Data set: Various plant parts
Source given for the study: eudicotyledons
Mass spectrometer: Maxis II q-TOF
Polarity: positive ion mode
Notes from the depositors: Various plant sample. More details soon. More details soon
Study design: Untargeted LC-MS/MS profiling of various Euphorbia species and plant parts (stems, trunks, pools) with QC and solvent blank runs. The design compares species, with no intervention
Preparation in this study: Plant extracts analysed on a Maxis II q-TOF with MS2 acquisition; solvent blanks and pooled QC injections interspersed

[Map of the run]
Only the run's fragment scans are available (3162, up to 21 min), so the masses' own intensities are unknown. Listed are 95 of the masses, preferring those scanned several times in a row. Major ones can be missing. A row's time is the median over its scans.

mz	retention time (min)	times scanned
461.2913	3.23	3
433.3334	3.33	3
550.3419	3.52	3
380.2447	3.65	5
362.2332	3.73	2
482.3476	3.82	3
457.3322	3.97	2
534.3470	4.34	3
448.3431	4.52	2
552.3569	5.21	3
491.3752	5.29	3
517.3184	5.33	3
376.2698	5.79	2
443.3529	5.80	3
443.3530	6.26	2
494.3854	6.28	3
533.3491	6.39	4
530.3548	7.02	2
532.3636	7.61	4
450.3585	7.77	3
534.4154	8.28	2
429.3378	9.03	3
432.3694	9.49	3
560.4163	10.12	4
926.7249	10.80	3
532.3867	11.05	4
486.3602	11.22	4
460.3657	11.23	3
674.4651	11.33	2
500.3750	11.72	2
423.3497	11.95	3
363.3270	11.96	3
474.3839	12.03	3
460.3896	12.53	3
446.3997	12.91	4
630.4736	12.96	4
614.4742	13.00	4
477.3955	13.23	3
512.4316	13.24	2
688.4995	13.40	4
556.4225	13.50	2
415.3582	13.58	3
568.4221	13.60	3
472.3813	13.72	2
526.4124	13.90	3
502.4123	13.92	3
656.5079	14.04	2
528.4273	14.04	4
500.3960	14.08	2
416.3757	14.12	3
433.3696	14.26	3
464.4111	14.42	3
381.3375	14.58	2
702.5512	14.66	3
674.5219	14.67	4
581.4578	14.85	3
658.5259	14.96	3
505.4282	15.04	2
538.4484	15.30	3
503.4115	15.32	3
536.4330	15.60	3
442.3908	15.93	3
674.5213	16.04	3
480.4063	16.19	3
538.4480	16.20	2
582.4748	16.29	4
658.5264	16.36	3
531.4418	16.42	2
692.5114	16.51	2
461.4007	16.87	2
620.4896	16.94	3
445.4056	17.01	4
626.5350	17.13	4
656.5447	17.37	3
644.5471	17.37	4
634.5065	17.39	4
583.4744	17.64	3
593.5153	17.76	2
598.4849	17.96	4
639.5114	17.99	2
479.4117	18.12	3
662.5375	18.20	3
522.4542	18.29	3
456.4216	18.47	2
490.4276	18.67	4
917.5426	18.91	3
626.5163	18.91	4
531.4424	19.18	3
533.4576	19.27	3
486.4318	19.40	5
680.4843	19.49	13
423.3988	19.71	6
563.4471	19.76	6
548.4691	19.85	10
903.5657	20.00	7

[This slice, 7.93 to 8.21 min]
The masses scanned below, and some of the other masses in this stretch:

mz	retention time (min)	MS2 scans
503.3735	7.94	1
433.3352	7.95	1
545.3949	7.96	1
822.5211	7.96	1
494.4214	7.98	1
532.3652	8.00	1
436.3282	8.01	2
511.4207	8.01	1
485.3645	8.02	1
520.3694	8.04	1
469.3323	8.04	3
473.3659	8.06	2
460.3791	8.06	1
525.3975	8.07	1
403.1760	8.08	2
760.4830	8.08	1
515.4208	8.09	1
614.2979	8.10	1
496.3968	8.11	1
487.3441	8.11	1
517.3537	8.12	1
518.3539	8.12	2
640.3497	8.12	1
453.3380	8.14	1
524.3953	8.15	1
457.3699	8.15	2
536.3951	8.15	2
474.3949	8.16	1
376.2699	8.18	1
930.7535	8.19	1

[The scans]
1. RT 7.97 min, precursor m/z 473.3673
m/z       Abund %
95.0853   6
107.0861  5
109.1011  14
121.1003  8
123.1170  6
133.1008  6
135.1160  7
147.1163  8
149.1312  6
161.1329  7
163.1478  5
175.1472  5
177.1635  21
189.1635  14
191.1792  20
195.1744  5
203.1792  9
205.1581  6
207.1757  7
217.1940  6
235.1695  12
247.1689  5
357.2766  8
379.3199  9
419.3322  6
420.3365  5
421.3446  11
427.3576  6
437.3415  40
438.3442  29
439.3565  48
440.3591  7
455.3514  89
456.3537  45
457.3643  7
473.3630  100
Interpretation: Small ions: 109.1011 C8H13+, 107.0861 C8H11+, 95.0853 C7H11+. Formula: undetermined. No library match.

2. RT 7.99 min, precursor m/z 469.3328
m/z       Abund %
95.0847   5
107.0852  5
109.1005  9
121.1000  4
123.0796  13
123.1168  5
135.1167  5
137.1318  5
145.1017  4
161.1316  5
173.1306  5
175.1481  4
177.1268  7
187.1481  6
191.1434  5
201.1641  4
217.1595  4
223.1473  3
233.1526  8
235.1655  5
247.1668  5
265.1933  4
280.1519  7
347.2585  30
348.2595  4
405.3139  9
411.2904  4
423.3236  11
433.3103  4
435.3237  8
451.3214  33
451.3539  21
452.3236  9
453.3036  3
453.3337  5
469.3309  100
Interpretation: Ion formula C30H45O4+; adduct and structure open. This scan alone may not settle the call.

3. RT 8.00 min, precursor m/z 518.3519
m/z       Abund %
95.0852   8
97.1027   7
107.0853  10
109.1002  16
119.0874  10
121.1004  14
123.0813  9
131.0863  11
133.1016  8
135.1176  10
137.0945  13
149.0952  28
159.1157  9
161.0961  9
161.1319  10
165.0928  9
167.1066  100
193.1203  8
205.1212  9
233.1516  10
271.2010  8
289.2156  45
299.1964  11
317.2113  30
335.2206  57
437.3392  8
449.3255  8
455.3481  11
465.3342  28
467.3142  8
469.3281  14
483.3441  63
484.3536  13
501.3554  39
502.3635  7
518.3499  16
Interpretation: Best ion formula, uncertain: C30H48NO6+. This scan alone may not settle the call.

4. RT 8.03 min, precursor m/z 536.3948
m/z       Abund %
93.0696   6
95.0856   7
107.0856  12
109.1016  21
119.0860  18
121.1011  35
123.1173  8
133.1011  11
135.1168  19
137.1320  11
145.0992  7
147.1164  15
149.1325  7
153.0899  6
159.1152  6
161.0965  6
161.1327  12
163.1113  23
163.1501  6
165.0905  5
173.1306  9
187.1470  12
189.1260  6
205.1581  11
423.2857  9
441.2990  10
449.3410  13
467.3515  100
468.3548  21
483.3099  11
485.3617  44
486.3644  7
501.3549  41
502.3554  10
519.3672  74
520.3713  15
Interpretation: Best ion formula, uncertain: C31H54NO6+.

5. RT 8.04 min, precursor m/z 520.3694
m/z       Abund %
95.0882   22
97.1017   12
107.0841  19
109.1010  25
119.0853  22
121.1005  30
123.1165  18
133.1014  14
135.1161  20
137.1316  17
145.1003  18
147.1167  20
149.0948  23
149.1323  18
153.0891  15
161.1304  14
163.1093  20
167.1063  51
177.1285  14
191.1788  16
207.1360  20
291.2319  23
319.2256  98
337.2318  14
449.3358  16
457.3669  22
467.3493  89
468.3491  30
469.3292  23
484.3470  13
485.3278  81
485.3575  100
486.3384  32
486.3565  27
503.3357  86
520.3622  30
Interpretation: Losses from the precursor: 2 H2O to 484.3470. Small ions: 119.0853 C9H11+, 109.1010 C8H13+, 97.1017 C7H13+. Formula: undetermined. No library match.

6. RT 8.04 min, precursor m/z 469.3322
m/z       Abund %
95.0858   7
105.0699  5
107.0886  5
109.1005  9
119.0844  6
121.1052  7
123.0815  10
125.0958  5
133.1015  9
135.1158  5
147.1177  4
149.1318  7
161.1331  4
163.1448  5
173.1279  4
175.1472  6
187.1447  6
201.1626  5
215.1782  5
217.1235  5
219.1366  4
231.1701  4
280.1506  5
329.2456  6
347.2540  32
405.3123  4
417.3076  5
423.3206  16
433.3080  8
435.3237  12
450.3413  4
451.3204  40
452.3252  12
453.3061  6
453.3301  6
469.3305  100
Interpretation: Ion formula C30H45O4+; adduct and structure open. This scan alone may not settle the call.

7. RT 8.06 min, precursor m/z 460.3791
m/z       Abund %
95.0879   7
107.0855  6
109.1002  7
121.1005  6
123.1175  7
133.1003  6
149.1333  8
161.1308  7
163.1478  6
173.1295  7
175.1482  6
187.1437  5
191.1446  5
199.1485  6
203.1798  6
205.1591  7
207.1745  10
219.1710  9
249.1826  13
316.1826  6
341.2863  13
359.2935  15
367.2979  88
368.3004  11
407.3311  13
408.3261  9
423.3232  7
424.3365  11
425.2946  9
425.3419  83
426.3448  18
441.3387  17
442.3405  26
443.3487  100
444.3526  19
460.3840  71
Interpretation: Losses from the precursor: H2O + NH3 to 425.3419. Small ions: 107.0855 C8H11+. Formula: undetermined. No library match.

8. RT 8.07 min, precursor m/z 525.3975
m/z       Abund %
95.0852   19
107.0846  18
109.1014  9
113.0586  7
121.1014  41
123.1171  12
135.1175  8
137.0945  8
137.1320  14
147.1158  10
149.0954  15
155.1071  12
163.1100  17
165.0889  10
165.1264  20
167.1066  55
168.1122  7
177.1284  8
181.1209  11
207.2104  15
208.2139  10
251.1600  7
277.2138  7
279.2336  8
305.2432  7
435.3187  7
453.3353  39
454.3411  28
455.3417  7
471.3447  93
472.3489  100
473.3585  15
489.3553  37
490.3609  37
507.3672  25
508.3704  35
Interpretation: Losses from the precursor: NH3 to 508.3704, H2O + NH3 to 490.3609. Small ions: 109.1014 C8H13+, 95.0852 C7H11+. Formula: undetermined. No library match.

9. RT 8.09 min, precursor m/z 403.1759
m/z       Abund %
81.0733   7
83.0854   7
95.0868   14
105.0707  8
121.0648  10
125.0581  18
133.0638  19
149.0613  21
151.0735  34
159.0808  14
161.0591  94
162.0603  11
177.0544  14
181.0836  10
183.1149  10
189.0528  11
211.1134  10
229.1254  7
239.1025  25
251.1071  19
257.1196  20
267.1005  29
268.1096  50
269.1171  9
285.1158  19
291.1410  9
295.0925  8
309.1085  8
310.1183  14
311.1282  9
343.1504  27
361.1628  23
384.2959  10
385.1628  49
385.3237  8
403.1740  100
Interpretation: Best ion formula, uncertain: C22H27O7+. This spectrum alone may not be enough to confirm it.

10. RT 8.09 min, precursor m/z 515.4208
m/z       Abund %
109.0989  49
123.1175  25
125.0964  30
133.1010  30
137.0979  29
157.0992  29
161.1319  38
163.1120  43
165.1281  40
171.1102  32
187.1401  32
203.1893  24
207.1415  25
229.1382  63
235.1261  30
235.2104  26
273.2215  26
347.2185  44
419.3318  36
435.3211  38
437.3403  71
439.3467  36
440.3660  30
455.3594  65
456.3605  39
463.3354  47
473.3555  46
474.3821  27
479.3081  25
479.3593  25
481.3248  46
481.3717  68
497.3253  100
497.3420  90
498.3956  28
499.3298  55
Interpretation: Best ion formula, uncertain: C32H55N2O3+. This ion alone may not settle the call.

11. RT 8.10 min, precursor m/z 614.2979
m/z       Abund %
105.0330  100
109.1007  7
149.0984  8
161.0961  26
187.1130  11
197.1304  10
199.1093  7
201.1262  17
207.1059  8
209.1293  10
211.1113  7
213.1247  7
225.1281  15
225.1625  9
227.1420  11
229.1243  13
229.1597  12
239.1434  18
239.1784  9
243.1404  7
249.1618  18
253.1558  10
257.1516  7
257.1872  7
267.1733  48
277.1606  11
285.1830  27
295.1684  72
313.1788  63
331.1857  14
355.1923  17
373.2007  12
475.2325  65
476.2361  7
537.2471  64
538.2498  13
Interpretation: C33H44NO10+; most likely C33H40O10 as [M+NH4]+. No structure assigned.
Annotated peaks:
105.0330: C7H5O+
109.1007: C8H13+
161.0961: C11H13O+
187.1130: C13H15O+
211.1113: C15H15O+
225.1281: C16H17O+
229.1243: C15H17O2+
229.1597: C16H21O+
239.1434: C17H19O+
243.1404: C16H19O2+
277.1606: C20H21O+
295.1684: C20H23O2+
355.1923: C22H27O4+
373.2007: C22H29O5+
475.2325: C26H35O8+
537.2471: C31H37O8+ (C2H7NO2 lost)

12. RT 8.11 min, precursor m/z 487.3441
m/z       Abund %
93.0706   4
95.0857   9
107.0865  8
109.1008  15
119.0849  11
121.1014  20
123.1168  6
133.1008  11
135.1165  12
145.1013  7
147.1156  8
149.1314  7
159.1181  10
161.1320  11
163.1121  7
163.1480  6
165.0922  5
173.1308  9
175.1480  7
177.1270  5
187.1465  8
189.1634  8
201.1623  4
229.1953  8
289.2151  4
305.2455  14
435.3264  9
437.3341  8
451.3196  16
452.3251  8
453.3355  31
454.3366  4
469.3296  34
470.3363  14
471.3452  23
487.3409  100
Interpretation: Ion formula C30H47O5+; adduct and structure open.

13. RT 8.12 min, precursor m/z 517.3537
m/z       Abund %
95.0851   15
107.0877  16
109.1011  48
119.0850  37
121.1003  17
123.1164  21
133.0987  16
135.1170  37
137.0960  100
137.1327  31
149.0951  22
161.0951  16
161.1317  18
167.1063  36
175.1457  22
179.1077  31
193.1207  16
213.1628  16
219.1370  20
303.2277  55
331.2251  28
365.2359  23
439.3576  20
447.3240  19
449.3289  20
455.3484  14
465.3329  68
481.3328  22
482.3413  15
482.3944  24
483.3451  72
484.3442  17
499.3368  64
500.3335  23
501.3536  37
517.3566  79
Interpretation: Best ion formula, uncertain: C31H49O6+.

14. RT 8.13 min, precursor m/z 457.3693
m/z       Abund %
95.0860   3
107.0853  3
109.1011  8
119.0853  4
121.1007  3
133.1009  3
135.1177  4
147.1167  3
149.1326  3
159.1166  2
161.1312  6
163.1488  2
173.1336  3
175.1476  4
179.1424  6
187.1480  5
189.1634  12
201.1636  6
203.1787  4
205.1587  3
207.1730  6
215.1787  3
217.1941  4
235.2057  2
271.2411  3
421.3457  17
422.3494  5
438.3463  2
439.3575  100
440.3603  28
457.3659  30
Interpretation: C30H49O3+; most likely C30H48O3 as [M+H]+. No structure assigned.
Annotated peaks:
109.1011: C8H13+
187.1480: C14H19+
189.1634: C14H21+
201.1636: C15H21+
421.3457: C30H45O+ (2 H2O lost)
439.3575: C30H47O2+ (H2O lost)
457.3659: C30H49O3+ (precursor)

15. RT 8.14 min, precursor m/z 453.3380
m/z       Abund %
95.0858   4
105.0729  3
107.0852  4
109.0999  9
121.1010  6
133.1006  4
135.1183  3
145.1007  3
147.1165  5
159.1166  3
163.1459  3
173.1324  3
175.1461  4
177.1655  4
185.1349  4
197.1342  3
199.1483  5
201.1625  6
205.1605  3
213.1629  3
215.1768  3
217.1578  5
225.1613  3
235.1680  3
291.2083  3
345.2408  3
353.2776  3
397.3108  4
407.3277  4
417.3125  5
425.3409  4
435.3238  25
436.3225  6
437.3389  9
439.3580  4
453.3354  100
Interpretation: Ion formula C30H45O3+; adduct and structure open. This scan alone may not settle the call.

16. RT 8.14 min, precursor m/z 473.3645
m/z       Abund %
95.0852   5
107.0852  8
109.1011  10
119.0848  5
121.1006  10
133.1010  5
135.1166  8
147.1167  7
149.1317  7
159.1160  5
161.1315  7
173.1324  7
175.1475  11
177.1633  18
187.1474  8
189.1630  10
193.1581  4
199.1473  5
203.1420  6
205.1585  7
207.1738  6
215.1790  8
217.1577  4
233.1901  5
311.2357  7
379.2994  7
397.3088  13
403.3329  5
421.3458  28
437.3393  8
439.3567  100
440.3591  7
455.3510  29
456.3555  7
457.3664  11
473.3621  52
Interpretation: Ion formula C30H49O4+; adduct and structure open.

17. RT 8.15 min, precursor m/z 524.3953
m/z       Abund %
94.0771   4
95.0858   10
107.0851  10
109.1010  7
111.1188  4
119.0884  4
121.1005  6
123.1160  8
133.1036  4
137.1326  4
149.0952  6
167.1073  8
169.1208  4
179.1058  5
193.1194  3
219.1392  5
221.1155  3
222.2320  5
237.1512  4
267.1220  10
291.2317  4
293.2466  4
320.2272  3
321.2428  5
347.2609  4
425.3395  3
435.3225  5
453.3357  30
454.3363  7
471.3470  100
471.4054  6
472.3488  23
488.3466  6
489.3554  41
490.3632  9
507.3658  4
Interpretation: C30H54NO6+; most likely C30H50O6 as [M+NH4]+. No structure assigned. This scan alone may not settle the call.
Annotated peaks:
95.0858: C7H11+
107.0851: C8H11+
109.1010: C8H13+
167.1073: C10H15O2+
219.1392: C14H19O2+
267.1220: C14H19O5+
321.2428: C20H33O3+
347.2609: C22H35O3+
453.3357: C30H45O3+
471.3470: C30H47O4+ (2 H2O + NH3 lost)

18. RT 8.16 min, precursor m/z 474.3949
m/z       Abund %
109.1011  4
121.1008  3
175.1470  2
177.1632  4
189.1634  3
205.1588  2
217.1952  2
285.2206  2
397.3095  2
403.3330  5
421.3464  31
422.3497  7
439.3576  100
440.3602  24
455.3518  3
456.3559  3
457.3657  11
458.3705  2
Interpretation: C30H52NO3+; most likely C30H48O3 as [M+NH4]+. No structure assigned.
Annotated peaks:
109.1011: C8H13+
421.3464: C30H45O+ (2 H2O + NH3 lost)
439.3576: C30H47O2+ (H2O + NH3 lost)

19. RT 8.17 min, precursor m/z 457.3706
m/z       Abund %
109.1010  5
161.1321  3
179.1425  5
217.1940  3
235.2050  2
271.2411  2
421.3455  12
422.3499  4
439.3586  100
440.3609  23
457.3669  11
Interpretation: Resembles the [M+H-H2O]+ spectrum of 12-Ketolithocholic acid (CC(CCC(=O)O)C1CCC2C3CCC4CC(O)CCC4(C)C3CC(=O)C12C, m/z 373.2737); the precursor differs by +C6H12. Ion formula C30H49O3+. The formula is firmer than the structure.
Annotated peaks:
109.1010: C8H13+
235.2050: C16H27O+
421.3455: C30H45O+ (2 H2O lost)
439.3586: C30H47O2+ (H2O lost)
457.3669: C30H49O3+ (precursor)

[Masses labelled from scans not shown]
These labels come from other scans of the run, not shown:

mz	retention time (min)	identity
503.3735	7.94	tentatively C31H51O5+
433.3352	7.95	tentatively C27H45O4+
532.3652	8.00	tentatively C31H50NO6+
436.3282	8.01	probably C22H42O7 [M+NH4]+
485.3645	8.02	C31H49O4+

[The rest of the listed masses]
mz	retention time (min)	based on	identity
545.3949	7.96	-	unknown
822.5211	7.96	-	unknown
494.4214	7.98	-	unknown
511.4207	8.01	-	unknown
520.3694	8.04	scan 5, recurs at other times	unknown (perhaps background, or a peak's tail)
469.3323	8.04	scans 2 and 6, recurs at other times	probably C30H45O4+ (perhaps background, or a peak's tail)
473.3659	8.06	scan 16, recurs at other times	probably C30H49O4+ (perhaps background, or a peak's tail)
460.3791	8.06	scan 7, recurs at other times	unknown (perhaps background, or a peak's tail)
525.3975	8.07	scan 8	unknown
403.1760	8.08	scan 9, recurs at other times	tentatively C22H27O7+ (perhaps background, or a peak's tail)
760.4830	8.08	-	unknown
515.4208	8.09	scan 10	tentatively C32H55N2O3+
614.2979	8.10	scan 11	probably C33H40O10 [M+NH4]+
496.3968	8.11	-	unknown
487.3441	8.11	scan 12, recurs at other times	probably C30H47O5+ (perhaps background, or a peak's tail)
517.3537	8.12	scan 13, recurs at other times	tentatively C31H49O6+ (perhaps background, or a peak's tail)
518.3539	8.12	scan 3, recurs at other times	tentatively C30H48NO6+ (perhaps background, or a peak's tail)
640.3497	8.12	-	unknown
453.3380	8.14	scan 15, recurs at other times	probably C30H45O3+ (perhaps background, or a peak's tail)
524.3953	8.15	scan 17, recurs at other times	probably C30H50O6 [M+NH4]+ (perhaps background, or a peak's tail)
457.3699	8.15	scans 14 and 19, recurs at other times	probably C30H48O3 [M+H]+ (perhaps background, or a peak's tail)
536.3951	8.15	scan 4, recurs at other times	tentatively C31H54NO6+ (perhaps background, or a peak's tail)
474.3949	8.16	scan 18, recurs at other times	probably C30H48O3 [M+NH4]+ (perhaps background, or a peak's tail)
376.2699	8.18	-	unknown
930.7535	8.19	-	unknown